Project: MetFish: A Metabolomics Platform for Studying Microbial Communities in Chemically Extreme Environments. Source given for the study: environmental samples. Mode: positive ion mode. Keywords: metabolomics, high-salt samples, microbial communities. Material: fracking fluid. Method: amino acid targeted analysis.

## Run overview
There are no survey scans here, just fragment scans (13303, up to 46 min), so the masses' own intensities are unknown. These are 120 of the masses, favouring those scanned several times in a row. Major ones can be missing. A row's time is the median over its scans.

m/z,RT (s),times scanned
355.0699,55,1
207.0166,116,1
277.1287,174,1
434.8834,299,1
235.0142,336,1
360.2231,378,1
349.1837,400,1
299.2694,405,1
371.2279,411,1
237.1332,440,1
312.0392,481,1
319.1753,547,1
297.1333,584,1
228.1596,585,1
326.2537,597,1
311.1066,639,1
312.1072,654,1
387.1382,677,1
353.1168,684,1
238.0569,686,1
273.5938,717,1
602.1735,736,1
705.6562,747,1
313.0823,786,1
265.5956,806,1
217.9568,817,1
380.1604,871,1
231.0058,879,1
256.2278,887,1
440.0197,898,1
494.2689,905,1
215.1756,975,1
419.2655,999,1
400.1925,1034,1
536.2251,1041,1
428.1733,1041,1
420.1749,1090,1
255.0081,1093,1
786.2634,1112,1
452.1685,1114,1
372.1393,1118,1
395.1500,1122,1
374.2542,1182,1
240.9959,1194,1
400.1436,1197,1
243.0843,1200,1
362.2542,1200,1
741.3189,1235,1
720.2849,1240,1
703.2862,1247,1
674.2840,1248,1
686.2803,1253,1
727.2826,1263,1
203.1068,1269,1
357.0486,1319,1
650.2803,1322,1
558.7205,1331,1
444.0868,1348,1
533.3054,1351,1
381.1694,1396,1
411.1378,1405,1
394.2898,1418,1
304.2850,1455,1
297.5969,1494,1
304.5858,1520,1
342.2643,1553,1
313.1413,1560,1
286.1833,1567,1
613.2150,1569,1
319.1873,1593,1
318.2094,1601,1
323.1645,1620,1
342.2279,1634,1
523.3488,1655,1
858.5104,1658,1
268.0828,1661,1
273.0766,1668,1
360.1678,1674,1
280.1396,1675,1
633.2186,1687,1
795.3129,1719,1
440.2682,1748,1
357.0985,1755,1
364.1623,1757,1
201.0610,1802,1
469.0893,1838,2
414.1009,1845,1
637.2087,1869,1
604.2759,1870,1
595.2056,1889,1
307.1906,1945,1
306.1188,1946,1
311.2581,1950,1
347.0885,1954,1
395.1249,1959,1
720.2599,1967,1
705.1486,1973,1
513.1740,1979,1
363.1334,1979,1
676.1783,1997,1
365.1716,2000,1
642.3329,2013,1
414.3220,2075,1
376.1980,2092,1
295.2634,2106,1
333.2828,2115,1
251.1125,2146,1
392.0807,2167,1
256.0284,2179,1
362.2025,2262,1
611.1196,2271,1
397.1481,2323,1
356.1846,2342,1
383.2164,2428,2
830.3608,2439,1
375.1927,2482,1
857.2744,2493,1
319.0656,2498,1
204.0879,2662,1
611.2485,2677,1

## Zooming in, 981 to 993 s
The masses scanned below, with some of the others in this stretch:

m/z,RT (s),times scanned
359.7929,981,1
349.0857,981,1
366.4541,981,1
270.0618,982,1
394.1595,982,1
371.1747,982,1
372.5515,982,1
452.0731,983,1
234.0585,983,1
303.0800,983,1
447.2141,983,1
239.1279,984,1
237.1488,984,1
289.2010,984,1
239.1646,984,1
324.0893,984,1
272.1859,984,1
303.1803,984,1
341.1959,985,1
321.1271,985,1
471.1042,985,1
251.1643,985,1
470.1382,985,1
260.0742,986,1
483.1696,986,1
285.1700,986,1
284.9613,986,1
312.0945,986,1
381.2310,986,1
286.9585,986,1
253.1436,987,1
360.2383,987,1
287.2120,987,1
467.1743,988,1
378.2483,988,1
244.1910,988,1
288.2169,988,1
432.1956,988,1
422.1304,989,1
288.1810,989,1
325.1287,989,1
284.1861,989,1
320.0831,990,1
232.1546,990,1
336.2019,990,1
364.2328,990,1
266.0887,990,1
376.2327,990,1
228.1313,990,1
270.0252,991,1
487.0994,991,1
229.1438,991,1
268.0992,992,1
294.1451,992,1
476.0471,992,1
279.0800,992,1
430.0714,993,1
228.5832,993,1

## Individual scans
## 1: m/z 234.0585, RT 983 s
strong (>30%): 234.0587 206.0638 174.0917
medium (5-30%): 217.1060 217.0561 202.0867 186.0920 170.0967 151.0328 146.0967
Tentative composition C12H12NO2S+. Estimated probability 0.84.
Peak formulas, by exact mass: 234.0587 C12H12NO2S+ precursor | 217.0561 C12H11NOS+• | 206.0638 C11H12NOS+ loss of CO | 202.0867 C12H12NO2+ loss of S | 186.0920 C12H12NO+ loss of OS | 146.0967 C10H12N+ loss of C2O2S

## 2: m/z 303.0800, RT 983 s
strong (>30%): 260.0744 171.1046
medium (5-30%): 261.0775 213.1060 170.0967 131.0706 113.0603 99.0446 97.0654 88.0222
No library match. Tentative formulas, best first: C15H15N2O3S+ 0.77. If right, neutral C15H14N2O3S, [M+H]+. If C15H15N2O3S+: assigned product ions: 260.0744 C14H14NO2S+, 113.0603 C6H9O2+, 99.0446 C5H7O2+, 97.0654 C6H9O+, 88.0222 C3H6NS+. Precursor loses HNCO to 260.0744.

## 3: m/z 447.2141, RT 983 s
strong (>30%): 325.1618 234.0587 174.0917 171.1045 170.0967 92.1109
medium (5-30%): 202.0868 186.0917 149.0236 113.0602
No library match. Formula: undetermined. Fragments with one fitting formula: 113.0602 C6H9O2+.

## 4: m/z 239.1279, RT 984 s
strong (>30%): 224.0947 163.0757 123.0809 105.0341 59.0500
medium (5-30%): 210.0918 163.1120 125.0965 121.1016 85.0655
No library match. Tentative formulas, best first: C13H19O4+ 0.64. If right, neutral C13H18O4, [M+H]+. If C13H19O4+: assigned product ions: 163.1120 C11H15O+, 163.0757 C10H11O2+, 125.0965 C8H13O+, 123.0809 C8H11O+, 121.1016 C9H13+, 105.0341 C7H5O+, 85.0655 C5H9O+, 59.0500 C3H7O+.

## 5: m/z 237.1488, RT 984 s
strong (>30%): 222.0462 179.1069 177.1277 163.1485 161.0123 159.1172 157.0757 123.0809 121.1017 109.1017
Ion C14H21O3+, likely [M+H]+ of C14H20O3; structure open. Estimated probability 0.75.
Peak formulas, by exact mass: 179.1069 C11H15O2+ loss of C3H6O | 177.1277 C12H17O+ loss of C2H4O2 | 163.1485 C12H19+ loss of C2H2O3 | 159.1172 C12H15+ loss of C2H6O3 | 123.0809 C8H11O+ | 121.1017 C9H13+ | 109.1017 C8H13+
Candidates for C14H20O3 [M+H]+, with the chance of each: CC(=O)C=C(C)C12OOC(C=C1C)CC2(C)C, p=15% | other, p=85%

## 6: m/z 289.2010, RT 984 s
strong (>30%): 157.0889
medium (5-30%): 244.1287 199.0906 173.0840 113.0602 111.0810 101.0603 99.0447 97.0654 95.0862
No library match. Formula: undetermined. Fragments with one fitting formula: 113.0602 C6H9O2+, 111.0810 C7H11O+, 101.0603 C5H9O2+, 99.0447 C5H7O2+, 97.0654 C6H9O+, 95.0862 C7H11+.

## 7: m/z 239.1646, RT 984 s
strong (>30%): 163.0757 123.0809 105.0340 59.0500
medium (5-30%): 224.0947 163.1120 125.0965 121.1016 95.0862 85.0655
Tentative composition C14H23O3+. Estimated probability 0.59.
Peak formulas, by exact mass: 163.1120 C11H15O+ loss of C3H8O2 | 125.0965 C8H13O+ | 123.0809 C8H11O+ | 121.1016 C9H13+ | 105.0340 C7H5O+ | 95.0862 C7H11+ | 85.0655 C5H9O+ | 59.0500 C3H7O+
Candidates for C14H22O3 [M+H]+, with the chance of each: 2-[(3S,4R)-4-methyl-2-oxo-3-(3-oxobutyl)cyclohexyl]propanal, CC(=O)CCC1C(=O)C(C(C)C=O)CCC1C, p=10% | 2,6-dimethyl-2,6-bis(2-oxopropyl)cyclohexan-1-one, CC(=O)CC1(C)CCCC(C)(CC(C)=O)C1=O, p=6% | other, p=84%

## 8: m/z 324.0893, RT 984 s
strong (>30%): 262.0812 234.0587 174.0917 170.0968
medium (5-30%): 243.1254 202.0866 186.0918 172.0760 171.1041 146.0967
Reads as calcium adduct ion (CaC15H19NO3Na+). Estimated probability 0.51.

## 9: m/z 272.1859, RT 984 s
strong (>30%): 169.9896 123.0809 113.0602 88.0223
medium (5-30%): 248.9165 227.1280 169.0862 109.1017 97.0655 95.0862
Ion C14H26NO4+, likely [M+NH4]+ of C14H22O4; structure open. Estimated probability 0.73.
Peak formulas, by exact mass: 227.1280 C12H19O4+ loss of C2H7N | 169.0862 C9H13O3+ | 123.0809 C8H11O+ | 113.0602 C6H9O2+ | 109.1017 C8H13+ | 97.0655 C6H9O+ | 95.0862 C7H11+

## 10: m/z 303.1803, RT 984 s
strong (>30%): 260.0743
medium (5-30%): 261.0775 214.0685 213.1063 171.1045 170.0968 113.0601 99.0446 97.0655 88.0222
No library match. Formula: undetermined. Fragments with one fitting formula: 113.0601 C6H9O2+, 99.0446 C5H7O2+, 97.0655 C6H9O+.

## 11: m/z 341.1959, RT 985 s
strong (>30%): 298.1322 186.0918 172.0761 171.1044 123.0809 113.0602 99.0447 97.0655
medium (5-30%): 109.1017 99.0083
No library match. Formula: undetermined. Fragments with one fitting formula: 123.0809 C8H11O+, 113.0602 C6H9O2+, 109.1017 C8H13+, 99.0447 C5H7O2+, 99.0083 C4H3O3+, 97.0655 C6H9O+.

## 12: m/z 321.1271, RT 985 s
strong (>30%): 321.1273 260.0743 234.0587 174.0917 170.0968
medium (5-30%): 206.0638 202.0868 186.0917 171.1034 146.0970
Ion C16H21N2O3S+, likely [M+H]+ of C16H20N2O3S; structure open. Estimated probability 0.84. Class: Naphthalenes.
Peak formulas, by exact mass: 321.1273 C16H21N2O3S+ precursor | 260.0743 C14H14NO2S+ loss of C2H7NO | 234.0587 C12H12NO2S+ loss of C4H9NO | 206.0638 C11H12NOS+ | 202.0868 C12H12NO2+ | 186.0917 C12H12NO+ | 146.0970 C10H12N+

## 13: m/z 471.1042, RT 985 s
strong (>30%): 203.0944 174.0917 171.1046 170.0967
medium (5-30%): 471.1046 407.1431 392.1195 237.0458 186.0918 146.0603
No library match. Tentative formulas, best first: C14H25N4O10P2+ 0.27.

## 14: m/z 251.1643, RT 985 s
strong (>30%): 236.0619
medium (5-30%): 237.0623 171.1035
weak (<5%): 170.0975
The ion is C15H23O3+. This scan alone may not settle the call.

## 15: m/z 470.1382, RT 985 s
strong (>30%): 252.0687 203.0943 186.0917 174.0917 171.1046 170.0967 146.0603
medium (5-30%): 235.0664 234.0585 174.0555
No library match. Formula: undetermined.

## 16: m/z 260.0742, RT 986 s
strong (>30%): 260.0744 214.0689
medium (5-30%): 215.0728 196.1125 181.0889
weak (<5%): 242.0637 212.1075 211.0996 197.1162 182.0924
Ion C14H14NO2S+, likely [M+H]+ of C14H13NO2S; structure open. Estimated probability 0.81.
Peak formulas, by exact mass: 260.0744 C14H14NO2S+ precursor | 242.0637 C14H12NOS+ loss of H2O | 214.0689 C13H12NS+ loss of CH2O2 | 212.1075 C14H14NO+ loss of OS | 196.1125 C14H14N+ loss of O2S | 181.0889 C13H11N+•

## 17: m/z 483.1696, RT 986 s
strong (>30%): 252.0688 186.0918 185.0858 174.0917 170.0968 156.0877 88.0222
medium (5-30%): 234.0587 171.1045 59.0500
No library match. Formula: undetermined. Fragments with one fitting formula: 59.0500 C3H7O+.

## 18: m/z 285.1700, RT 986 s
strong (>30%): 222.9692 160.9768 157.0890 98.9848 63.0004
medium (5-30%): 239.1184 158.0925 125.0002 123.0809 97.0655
The ion is C15H25O5+. This ion alone may not settle the call. Some main peaks are unassigned, so the spectrum may be mixed.

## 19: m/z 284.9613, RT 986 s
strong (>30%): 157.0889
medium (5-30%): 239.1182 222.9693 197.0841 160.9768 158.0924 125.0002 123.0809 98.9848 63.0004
Tentative composition C6H13Cl3O4P+.

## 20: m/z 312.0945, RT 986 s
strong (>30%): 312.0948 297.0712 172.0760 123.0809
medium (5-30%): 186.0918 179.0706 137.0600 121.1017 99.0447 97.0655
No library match. Formula: undetermined. Fragments with one fitting formula: 123.0809 C8H11O+, 121.1017 C9H13+, 99.0447 C5H7O2+, 97.0655 C6H9O+.

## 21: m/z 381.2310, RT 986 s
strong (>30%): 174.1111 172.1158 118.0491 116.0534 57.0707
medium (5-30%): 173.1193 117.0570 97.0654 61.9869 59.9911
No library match. Formula: undetermined. Fragments with one fitting formula: 97.0654 C6H9O+, 57.0707 C4H9+.

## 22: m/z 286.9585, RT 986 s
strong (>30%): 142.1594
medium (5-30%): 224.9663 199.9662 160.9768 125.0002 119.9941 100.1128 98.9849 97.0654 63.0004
Tentative composition C6H13Cl3O4P+. What was isolated is the M+2 isotope of that ion.

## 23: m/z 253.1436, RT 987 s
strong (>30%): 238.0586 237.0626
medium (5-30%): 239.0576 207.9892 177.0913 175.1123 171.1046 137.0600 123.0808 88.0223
Tentative composition C14H21O4+. The call may need more than this one scan.

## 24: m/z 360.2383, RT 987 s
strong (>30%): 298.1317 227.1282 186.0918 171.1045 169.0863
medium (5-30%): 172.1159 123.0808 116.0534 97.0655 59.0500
The ion is C18H34NO6+. Estimated probability 0.90.
Peak formulas, by exact mass: 227.1282 C12H19O4+ | 186.0918 C12H12NO+ | 169.0863 C9H13O3+ | 123.0808 C8H11O+ | 97.0655 C6H9O+ | 59.0500 C3H7O+

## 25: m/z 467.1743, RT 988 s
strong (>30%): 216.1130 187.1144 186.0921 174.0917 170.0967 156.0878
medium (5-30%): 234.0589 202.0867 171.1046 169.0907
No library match. Formula: undetermined.

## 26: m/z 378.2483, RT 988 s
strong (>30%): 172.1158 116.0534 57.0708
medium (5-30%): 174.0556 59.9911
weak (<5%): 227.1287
Tentative composition C18H36NO7+. This ion alone may not settle the call. Some main peaks are unassigned, so the spectrum may be mixed.

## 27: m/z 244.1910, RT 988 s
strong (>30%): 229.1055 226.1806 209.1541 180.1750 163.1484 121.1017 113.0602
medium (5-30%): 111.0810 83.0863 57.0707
The ion is C13H26NO3+. Estimated probability 0.99.
Peak formulas, by exact mass: 226.1806 C13H24NO2+ loss of H2O | 209.1541 C13H21O2+ loss of H2O + NH3 | 180.1750 C12H22N+ loss of CH2O2 + H2O | 163.1484 C12H19+ | 121.1017 C9H13+ | 113.0602 C6H9O2+ | 111.0810 C7H11O+ | 83.0863 C6H11+ | 57.0707 C4H9+

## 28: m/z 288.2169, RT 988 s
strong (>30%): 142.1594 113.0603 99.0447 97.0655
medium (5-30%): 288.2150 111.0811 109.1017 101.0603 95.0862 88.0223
The ion is C15H30NO4+. Estimated probability 0.96.
Peak formulas, by exact mass: 113.0603 C6H9O2+ | 111.0811 C7H11O+ | 109.1017 C8H13+ | 101.0603 C5H9O2+ | 99.0447 C5H7O2+ | 97.0655 C6H9O+ | 95.0862 C7H11+

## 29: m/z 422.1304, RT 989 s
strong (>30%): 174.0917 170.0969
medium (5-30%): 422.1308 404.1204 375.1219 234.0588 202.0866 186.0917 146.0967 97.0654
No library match. Tentative formulas, best first: C20H25ClN3O3S+ 0.14. Precursor loses H2O to 404.1204. Fragments with one fitting formula: 146.0967 C10H12N+, 97.0654 C6H9O+.

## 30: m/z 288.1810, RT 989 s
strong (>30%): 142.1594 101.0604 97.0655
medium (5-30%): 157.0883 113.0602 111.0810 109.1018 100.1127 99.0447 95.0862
The ion is C14H26NO5+. Estimated probability 0.97.
Peak formulas, by exact mass: 113.0602 C6H9O2+ | 111.0810 C7H11O+ | 109.1018 C8H13+ | 101.0604 C5H9O2+ | 99.0447 C5H7O2+ | 97.0655 C6H9O+ | 95.0862 C7H11+

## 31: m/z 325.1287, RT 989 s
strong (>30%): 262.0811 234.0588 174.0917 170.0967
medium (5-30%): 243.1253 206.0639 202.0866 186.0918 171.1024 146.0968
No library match. Formula: undetermined. Fragments with one fitting formula: 146.0968 C10H12N+.

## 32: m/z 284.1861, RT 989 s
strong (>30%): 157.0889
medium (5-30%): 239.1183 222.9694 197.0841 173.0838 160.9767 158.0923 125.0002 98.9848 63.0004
Tentative composition C15H26NO4+. Some main peaks are unassigned, so the spectrum may be mixed.

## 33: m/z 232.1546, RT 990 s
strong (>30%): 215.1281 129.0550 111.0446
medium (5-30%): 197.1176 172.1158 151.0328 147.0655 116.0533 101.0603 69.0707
The ion is C11H22NO4+. Estimated probability 1.00.
Peak formulas, by exact mass: 215.1281 C11H19O4+ loss of NH3 | 197.1176 C11H17O3+ loss of H2O + NH3 | 147.0655 C6H11O4+ loss of C5H11N | 129.0550 C6H9O3+ | 111.0446 C6H7O2+ | 101.0603 C5H9O2+ | 69.0707 C5H9+

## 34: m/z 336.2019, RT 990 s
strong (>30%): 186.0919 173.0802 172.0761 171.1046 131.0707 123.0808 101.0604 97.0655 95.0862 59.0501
The ion is C15H30NO7+. This scan alone may not settle the call. Estimated probability 0.91.
Peak formulas, by exact mass: 172.0761 C11H10NO+ | 131.0707 C6H11O3+ | 123.0808 C8H11O+ | 101.0604 C5H9O2+ | 97.0655 C6H9O+ | 95.0862 C7H11+ | 59.0501 C3H7O+

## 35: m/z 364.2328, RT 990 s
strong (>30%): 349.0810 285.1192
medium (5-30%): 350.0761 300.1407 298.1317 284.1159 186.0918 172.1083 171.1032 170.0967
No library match. Formula: undetermined.

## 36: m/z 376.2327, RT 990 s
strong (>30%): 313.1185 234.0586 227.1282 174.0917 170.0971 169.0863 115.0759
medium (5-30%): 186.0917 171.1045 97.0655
Tentative composition C18H34NO7+. Estimated probability 0.83.
Peak formulas, by exact mass: 227.1282 C12H19O4+ | 186.0917 C12H12NO+ | 169.0863 C9H13O3+ | 115.0759 C6H11O2+ | 97.0655 C6H9O+

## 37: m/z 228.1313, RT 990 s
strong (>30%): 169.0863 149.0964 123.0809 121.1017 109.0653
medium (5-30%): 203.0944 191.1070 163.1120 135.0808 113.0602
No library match. Formula: undetermined.

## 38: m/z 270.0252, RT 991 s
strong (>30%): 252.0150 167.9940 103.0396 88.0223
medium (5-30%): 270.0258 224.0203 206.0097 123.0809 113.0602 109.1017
Tentative composition C11H12NO3S2+. Estimated probability 0.54.
Peak formulas, by exact mass: 270.0258 C11H12NO3S2+ precursor | 252.0150 C11H10NO2S2+ loss of H2O | 224.0203 C10H10NOS2+ loss of CH2O2 | 206.0097 C10H8NS2+ loss of CH2O2 + H2O | 167.9940 C7H6NS2+ | 123.0809 C8H11O+ | 113.0602 C6H9O2+ | 103.0396 C4H7O3+ | 88.0223 C3H6NS+
Candidates for C11H11NO3S2 [M+H]+, with the chance of each: O=C(CSC1=NCCS1)c1ccc(O)c(O)c1, p=10% | other, p=90%

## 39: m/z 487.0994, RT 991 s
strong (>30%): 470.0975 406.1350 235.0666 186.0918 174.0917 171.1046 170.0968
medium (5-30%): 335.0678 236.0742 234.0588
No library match. Formula: undetermined.

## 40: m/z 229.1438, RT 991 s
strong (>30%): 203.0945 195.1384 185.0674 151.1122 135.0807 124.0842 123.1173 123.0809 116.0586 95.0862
Tentative composition C12H21O4+. Estimated probability 0.73.
Peak formulas, by exact mass: 151.1122 C10H15O+ loss of C2H6O3 | 135.0807 C9H11O+ | 123.1173 C9H15+ | 123.0809 C8H11O+ | 95.0862 C7H11+

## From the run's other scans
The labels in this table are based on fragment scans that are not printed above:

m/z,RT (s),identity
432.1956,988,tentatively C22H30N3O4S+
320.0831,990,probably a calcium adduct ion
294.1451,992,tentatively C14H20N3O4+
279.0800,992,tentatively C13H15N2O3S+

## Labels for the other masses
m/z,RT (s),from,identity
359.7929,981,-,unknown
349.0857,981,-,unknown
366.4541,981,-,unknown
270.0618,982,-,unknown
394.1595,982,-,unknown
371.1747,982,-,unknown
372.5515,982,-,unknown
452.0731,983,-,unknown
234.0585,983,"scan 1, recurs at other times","tentatively C12H12NO2S+ (perhaps background, or a peak's tail)"
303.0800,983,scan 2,unknown
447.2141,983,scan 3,unknown
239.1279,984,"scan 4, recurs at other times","unknown (perhaps background, or a peak's tail)"
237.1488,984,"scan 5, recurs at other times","probably C14H20O3 [M+H]+ (perhaps background, or a peak's tail)"
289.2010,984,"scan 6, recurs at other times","unknown (perhaps background, or a peak's tail)"
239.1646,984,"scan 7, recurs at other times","tentatively C14H23O3+ (perhaps background, or a peak's tail)"
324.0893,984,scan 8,probably a calcium adduct ion
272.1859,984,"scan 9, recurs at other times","probably C14H22O4 [M+NH4]+ (perhaps background, or a peak's tail)"
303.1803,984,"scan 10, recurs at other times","unknown (perhaps background, or a peak's tail)"
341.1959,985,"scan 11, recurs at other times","unknown (perhaps background, or a peak's tail)"
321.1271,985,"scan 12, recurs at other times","probably C16H20N2O3S [M+H]+ (perhaps background, or a peak's tail)"
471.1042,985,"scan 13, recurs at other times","unknown (perhaps background, or a peak's tail)"
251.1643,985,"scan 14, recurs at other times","probably C15H23O3+ (perhaps background, or a peak's tail)"
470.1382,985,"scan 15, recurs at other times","unknown (perhaps background, or a peak's tail)"
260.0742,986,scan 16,probably C14H13NO2S [M+H]+
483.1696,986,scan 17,unknown
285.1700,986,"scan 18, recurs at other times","probably C15H25O5+ (the spectrum may be mixed) (perhaps background, or a peak's tail)"
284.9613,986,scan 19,tentatively C6H13Cl3O4P+
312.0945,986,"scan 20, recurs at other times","unknown (perhaps background, or a peak's tail)"
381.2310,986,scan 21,unknown
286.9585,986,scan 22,perhaps an isotope peak of C6H13Cl3O4P+
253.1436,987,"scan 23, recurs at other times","tentatively C14H21O4+ (perhaps background, or a peak's tail)"
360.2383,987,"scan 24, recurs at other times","C18H34NO6+ (perhaps background, or a peak's tail)"
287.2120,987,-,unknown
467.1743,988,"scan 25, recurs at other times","unknown (perhaps background, or a peak's tail)"
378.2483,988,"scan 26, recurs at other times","tentatively C18H36NO7+ (the spectrum may be mixed) (perhaps background, or a peak's tail)"
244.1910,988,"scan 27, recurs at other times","C13H26NO3+ (perhaps background, or a peak's tail)"
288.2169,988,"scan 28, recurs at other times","C15H30NO4+ (perhaps background, or a peak's tail)"
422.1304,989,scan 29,unknown
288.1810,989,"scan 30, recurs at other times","C14H26NO5+ (perhaps background, or a peak's tail)"
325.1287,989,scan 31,unknown
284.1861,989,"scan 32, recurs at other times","tentatively C15H26NO4+ (the spectrum may be mixed) (perhaps background, or a peak's tail)"
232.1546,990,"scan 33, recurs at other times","C11H22NO4+ (perhaps background, or a peak's tail)"
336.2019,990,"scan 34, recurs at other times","probably C15H30NO7+ (perhaps background, or a peak's tail)"
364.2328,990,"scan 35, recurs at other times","unknown (perhaps background, or a peak's tail)"
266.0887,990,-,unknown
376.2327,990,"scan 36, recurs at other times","tentatively C18H34NO7+ (perhaps background, or a peak's tail)"
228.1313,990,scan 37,unknown
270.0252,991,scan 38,tentatively C11H12NO3S2+
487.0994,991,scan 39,unknown
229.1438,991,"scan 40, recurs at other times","tentatively C12H21O4+ (perhaps background, or a peak's tail)"
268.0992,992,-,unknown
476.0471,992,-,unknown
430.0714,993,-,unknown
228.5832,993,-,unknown